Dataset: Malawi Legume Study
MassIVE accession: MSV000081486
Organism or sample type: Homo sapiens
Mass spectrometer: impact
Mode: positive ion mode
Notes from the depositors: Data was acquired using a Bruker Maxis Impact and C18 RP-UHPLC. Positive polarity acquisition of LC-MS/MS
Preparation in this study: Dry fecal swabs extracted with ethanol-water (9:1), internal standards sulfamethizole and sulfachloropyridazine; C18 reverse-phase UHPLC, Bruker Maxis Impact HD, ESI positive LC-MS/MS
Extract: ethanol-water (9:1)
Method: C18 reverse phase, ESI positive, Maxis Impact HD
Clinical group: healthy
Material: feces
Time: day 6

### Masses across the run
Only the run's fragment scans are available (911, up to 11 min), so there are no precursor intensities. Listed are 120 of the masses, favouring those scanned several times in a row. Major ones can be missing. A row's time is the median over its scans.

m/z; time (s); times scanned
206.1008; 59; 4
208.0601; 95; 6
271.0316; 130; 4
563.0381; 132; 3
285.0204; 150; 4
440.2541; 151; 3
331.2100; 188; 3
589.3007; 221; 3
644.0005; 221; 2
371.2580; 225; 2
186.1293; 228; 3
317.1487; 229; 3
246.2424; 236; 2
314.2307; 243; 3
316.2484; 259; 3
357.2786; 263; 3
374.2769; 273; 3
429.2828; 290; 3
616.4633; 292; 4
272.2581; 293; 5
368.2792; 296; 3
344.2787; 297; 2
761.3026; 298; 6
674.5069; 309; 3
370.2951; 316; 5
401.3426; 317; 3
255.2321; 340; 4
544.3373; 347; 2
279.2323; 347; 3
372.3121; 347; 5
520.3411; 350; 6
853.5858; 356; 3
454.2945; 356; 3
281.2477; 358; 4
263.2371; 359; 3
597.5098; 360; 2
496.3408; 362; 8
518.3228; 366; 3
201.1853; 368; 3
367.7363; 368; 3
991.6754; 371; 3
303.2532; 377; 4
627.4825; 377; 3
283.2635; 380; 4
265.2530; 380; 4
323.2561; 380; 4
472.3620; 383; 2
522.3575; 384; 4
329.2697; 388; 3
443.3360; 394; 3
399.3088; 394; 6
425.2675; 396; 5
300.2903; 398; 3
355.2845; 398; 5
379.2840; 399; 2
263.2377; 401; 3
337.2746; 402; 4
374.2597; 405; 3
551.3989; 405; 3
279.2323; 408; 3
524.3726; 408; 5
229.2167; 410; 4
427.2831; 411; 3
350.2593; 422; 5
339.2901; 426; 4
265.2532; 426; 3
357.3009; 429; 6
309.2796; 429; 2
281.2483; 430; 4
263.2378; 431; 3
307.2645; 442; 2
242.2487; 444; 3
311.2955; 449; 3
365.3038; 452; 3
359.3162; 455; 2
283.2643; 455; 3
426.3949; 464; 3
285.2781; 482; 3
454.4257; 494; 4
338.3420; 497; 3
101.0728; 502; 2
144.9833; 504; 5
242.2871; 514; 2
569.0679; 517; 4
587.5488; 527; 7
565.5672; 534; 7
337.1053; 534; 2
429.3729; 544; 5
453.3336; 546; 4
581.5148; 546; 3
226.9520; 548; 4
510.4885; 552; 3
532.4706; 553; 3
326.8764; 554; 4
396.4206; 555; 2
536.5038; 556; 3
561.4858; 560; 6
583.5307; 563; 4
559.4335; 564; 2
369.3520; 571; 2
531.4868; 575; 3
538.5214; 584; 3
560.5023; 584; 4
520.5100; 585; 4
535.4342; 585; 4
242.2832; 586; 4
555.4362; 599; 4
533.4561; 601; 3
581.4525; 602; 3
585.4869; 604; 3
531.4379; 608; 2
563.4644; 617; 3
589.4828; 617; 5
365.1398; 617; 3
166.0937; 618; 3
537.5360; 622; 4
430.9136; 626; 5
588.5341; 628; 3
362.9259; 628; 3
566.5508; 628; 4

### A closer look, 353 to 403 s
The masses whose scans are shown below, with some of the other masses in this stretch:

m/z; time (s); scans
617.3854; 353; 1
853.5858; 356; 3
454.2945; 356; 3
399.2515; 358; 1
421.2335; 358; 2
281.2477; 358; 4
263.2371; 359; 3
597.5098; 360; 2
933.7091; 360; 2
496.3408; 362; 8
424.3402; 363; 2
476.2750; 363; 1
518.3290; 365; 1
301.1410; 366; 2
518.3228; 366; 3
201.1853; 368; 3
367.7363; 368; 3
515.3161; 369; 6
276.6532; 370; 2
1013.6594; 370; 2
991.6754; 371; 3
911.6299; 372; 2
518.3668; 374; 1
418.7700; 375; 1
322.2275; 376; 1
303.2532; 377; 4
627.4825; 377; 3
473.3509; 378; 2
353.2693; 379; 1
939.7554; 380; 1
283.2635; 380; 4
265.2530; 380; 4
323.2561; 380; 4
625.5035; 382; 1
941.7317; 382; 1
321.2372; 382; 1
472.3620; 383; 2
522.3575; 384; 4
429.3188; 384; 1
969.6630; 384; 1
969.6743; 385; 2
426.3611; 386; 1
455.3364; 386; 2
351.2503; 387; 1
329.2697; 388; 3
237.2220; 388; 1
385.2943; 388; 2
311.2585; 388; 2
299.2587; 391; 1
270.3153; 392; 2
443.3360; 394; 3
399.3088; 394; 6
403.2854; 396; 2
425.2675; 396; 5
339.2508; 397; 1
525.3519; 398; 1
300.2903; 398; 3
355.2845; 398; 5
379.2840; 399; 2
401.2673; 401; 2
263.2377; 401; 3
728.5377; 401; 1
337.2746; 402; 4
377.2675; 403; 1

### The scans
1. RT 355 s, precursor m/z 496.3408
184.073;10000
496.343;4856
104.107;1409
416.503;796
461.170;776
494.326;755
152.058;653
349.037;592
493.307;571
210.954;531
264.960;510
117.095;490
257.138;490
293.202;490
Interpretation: LPC 16:0, C24H50NO7P, [M+H]+; lysophosphatidylcholine by its class-specific fragments. Branching and the place of the chain on the backbone are not determined.
Fragment ions: 104.107 C5H14NO+; 184.073 C5H15NO4P+; 496.343 C24H51NO7P+ (precursor)

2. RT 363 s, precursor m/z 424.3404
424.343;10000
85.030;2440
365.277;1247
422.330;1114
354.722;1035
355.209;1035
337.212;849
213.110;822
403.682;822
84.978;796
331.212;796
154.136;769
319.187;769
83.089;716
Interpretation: Best ion formula, uncertain: C25H46NO4+. This scan alone may not settle the call.

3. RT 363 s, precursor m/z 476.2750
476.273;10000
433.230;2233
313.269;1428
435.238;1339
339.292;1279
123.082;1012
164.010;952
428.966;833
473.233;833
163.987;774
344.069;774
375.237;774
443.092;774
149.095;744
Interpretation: Best ion formula, uncertain: C21H44NNaO7P+.

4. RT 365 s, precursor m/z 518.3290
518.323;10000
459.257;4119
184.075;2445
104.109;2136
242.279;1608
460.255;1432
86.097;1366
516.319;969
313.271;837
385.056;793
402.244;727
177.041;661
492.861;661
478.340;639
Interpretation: Neutral losses: C3H9N to 459.257. Fragments with one fitting formula: 86.097 C5H12N+.

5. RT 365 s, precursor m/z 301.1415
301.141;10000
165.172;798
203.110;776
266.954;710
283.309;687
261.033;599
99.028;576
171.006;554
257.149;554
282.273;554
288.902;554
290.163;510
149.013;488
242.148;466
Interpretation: Best ion formula, uncertain: C16H22NaO4+. This scan alone may not settle the call.

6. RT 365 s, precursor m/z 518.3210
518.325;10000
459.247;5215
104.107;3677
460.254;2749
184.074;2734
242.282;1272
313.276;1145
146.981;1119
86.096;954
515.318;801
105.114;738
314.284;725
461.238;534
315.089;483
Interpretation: Elutes with scan 1, and the two masses fit one molecule, C24H50NO7P, as [M+H]+ there and [M+Na]+ here. Tentatively the lipid LPC 16:0 (C24H50NO7P, [M+Na]+). Estimated probability 0.61.
Fragment ions: 86.096 C5H12N+; 104.107 C5H14NO+; 313.276 C19H37O3+; 459.247 C21H41NaO7P+

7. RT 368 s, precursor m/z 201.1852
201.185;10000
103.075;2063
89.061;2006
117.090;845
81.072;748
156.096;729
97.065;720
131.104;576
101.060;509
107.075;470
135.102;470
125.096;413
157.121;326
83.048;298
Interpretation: Ion formula C12H25O2+; adduct and structure open.

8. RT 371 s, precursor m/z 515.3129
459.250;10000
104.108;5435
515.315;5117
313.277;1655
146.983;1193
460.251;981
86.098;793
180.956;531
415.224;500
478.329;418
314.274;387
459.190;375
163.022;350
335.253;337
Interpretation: Neutral losses: C4H8 to 459.250. Fragments with one fitting formula: 104.108 C5H14NO+. Often a marker: 104.108 (choline); isomers are possible.

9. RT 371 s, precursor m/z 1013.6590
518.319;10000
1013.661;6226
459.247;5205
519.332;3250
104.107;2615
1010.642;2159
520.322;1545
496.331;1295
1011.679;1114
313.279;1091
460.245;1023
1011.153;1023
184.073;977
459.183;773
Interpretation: Ion formula C48H100N2NaO14P2+; adduct and structure open. This ion alone may not settle the call.

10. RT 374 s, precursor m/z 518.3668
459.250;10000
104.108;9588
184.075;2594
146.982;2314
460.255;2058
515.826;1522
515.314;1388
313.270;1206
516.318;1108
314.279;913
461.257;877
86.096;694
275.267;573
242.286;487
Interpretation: Fragments with one fitting formula: 104.108 C5H14NO+, 86.096 C5H12N+. Often a marker: 104.108 (choline); isomers are possible.

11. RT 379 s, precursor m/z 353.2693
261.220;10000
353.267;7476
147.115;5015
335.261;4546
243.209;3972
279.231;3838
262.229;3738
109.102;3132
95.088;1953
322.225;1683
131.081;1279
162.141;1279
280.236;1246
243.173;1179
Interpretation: Ion formula C21H37O4+; adduct and structure open.

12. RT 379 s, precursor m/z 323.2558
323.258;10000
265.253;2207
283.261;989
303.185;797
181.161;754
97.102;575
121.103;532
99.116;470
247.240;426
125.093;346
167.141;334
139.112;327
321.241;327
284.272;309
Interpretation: Best ion formula, uncertain: C20H35O3+. This scan alone may not settle the call.

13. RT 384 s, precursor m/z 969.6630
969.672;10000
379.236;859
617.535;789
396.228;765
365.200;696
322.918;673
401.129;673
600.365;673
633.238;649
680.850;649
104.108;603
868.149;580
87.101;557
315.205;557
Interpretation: Best ion formula, uncertain: C48H98NaO17+. This ion alone may not settle the call.

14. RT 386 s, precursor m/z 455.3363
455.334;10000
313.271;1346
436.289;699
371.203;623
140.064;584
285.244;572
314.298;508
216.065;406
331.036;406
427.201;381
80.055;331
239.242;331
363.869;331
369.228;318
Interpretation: Best ion formula, uncertain: C24H48NaO6+. This scan alone may not settle the call.

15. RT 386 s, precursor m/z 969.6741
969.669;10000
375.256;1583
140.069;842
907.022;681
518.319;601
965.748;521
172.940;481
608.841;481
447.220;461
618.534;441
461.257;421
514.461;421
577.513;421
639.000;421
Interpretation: Best ion formula, uncertain: C48H98NaO17+. This ion alone may not settle the call.

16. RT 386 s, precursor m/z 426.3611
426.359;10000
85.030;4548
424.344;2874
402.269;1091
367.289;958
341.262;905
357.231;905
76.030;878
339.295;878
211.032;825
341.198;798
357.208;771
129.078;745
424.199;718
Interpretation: Best ion formula, uncertain: C25H48NO4+. This scan alone may not settle the call.

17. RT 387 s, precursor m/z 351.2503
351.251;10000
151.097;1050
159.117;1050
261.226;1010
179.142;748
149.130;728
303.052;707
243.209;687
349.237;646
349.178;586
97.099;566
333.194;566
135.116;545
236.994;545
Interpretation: Ion formula C19H36NaO4+; adduct and structure open. This ion alone may not settle the call.

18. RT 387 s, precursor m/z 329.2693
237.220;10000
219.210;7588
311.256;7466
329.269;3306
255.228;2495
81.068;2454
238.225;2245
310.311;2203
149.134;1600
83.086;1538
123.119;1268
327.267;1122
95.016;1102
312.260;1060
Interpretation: Tentatively the lipid MG 16:1 (C19H36O4, [M+H]+).

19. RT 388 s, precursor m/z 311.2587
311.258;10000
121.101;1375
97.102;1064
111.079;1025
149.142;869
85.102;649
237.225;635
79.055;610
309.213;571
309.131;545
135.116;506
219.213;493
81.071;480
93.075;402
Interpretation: Ion C19H35O3+, likely [M+H]+ of C19H34O3; structure open.

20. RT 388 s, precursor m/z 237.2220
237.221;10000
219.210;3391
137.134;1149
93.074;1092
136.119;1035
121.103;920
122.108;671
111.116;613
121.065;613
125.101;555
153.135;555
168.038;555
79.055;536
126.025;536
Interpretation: Ion formula C16H29O+; adduct and structure open. This scan alone may not settle the call.

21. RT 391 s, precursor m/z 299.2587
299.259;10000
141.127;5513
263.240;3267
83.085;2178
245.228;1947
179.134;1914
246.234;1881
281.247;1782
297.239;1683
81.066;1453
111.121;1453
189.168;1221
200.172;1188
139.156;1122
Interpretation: Ion formula C18H35O3+; adduct and structure open.

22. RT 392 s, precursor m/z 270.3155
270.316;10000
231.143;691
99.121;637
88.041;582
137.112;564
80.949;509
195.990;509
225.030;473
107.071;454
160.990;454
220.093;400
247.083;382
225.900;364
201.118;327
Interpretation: Best ion formula, uncertain: C18H40N+.

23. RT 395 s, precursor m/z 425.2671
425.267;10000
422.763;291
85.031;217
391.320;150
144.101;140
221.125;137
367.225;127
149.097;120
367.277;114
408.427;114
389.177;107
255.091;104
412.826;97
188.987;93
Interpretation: Best ion formula, uncertain: C27H37O4+. This scan alone may not settle the call.

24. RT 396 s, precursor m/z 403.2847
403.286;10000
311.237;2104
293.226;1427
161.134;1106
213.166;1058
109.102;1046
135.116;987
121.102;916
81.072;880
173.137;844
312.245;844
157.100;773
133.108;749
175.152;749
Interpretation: Ion formula C25H39O4+; adduct and structure open.

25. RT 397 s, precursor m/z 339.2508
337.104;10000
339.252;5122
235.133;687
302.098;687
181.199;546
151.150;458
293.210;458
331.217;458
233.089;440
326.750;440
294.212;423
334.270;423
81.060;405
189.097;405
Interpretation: Best ion formula, uncertain: C20H35O4+. This scan alone may not settle the call. Some main peaks are unassigned, so the spectrum may be mixed.

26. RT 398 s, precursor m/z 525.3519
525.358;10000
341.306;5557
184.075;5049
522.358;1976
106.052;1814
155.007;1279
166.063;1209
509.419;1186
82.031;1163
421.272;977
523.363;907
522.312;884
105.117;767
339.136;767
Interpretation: No annotation.

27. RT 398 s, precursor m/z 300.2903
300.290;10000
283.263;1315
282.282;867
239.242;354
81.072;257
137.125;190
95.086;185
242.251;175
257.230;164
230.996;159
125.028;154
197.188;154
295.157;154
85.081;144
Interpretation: [M+H]+ of C18H37NO2; probably Palmitoylethanolamide, CCCCCCCCCCCCCCCC(=O)NCCO or a near isomer.

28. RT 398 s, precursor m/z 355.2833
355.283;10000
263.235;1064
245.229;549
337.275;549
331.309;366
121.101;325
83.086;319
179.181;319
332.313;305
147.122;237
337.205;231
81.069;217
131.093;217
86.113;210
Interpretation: Neutral losses: H2O to 337.275. Fragments with one fitting formula: 83.086 C6H11+.

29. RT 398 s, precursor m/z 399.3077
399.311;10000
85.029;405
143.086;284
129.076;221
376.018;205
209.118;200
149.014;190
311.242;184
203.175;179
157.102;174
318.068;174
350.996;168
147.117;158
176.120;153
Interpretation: Best ion formula, uncertain: C21H44NaO5+. This ion alone may not settle the call.

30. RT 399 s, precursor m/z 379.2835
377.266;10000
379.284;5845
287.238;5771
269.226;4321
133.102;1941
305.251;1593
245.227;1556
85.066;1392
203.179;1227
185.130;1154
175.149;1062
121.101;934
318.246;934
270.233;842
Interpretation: Ion formula C23H39O4+; adduct and structure open. Estimated probability 0.99.
Fragment ions: 85.066 C5H9O+; 121.101 C9H13+; 133.102 C10H13+; 175.149 C13H19+; 245.227 C18H29+; 269.226 C20H29+; 287.238 C20H31O+; 379.284 C23H39O4+ (precursor)

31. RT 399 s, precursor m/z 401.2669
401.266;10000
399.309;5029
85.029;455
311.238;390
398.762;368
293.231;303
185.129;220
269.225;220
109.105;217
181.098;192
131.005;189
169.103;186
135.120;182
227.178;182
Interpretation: Best ion formula, uncertain: C23H38NaO4+. This ion alone may not settle the call.

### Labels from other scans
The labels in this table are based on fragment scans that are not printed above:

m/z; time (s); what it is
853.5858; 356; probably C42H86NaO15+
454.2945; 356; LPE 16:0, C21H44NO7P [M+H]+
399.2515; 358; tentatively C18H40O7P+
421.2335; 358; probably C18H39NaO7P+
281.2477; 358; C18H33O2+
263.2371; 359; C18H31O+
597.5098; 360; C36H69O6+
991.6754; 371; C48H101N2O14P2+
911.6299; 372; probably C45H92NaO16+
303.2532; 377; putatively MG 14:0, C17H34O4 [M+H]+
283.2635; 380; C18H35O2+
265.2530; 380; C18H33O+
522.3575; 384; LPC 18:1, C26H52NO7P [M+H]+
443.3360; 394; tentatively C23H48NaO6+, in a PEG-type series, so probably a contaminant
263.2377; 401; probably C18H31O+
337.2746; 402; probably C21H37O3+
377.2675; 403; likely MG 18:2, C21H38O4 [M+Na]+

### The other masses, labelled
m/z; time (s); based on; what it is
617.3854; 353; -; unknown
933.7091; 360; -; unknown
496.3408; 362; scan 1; LPC 16:0, C24H50NO7P [M+H]+
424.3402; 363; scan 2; tentatively C25H46NO4+
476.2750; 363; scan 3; tentatively C21H44NNaO7P+
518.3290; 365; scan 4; unknown
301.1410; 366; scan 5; tentatively C16H22NaO4+
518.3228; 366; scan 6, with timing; probably [M+Na]+ of the molecule that gives 496.3408 (LPC 16:0)
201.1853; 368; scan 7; probably C12H25O2+
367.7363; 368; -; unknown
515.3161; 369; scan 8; unknown
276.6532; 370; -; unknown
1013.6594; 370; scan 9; probably C48H100N2NaO14P2+
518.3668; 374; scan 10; unknown
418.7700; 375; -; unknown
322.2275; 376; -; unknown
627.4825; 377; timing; probably [2M+Na]+ of the molecule that gives 303.2532 (putatively MG 14:0)
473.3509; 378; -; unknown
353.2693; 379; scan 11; probably C21H37O4+
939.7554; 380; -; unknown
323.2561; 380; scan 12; tentatively C20H35O3+
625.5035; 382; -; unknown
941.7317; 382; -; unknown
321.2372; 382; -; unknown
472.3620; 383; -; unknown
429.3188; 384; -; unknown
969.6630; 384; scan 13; tentatively C48H98NaO17+
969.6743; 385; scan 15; tentatively C48H98NaO17+
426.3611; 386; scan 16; tentatively C25H48NO4+
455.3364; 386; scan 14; tentatively C24H48NaO6+
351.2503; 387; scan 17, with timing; probably [M+Na]+ of the molecule that gives 329.2697 (tentatively MG 16:1)
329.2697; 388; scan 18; tentatively MG 16:1, C19H36O4 [M+H]+
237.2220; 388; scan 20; probably C16H29O+
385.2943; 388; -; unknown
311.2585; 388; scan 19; probably C19H34O3 [M+H]+, in a PEG-type series, so probably a contaminant
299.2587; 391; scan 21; probably C18H35O3+
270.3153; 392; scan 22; tentatively C18H40N+
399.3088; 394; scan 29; tentatively C21H44NaO5+, in a PEG-type series, so probably a contaminant
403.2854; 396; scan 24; probably C25H39O4+
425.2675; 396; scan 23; tentatively C27H37O4+
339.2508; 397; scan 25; tentatively C20H35O4+ (the spectrum may be mixed)
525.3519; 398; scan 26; unknown
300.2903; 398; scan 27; likely Palmitoylethanolamide or an isomer, C18H37NO2 [M+H]+
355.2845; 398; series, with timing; probably [M+H]+ of the molecule that gives 377.2675 (likely MG 18:2)
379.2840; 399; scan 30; C23H39O4+
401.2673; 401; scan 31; tentatively C23H38NaO4+
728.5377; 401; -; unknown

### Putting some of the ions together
- At 362 s, 2 masses probably come from one molecule, LPC 16:0 (C24H50NO7P): 496.3408 [M+H]+ and 518.3228 [M+Na]+.
- At 377 s, 2 masses probably come from one molecule, putatively MG 14:0 (C17H34O4): 303.2532 [M+H]+ and 627.4825 [2M+Na]+.
- At 388 s, 2 masses probably come from one molecule, tentatively MG 16:1 (C19H36O4): 329.2697 [M+H]+ and 351.2503 [M+Na]+.
- At 403 s, 2 masses probably come from one molecule, likely MG 18:2 (C21H38O4): 377.2675 [M+Na]+ and 355.2845 [M+H]+.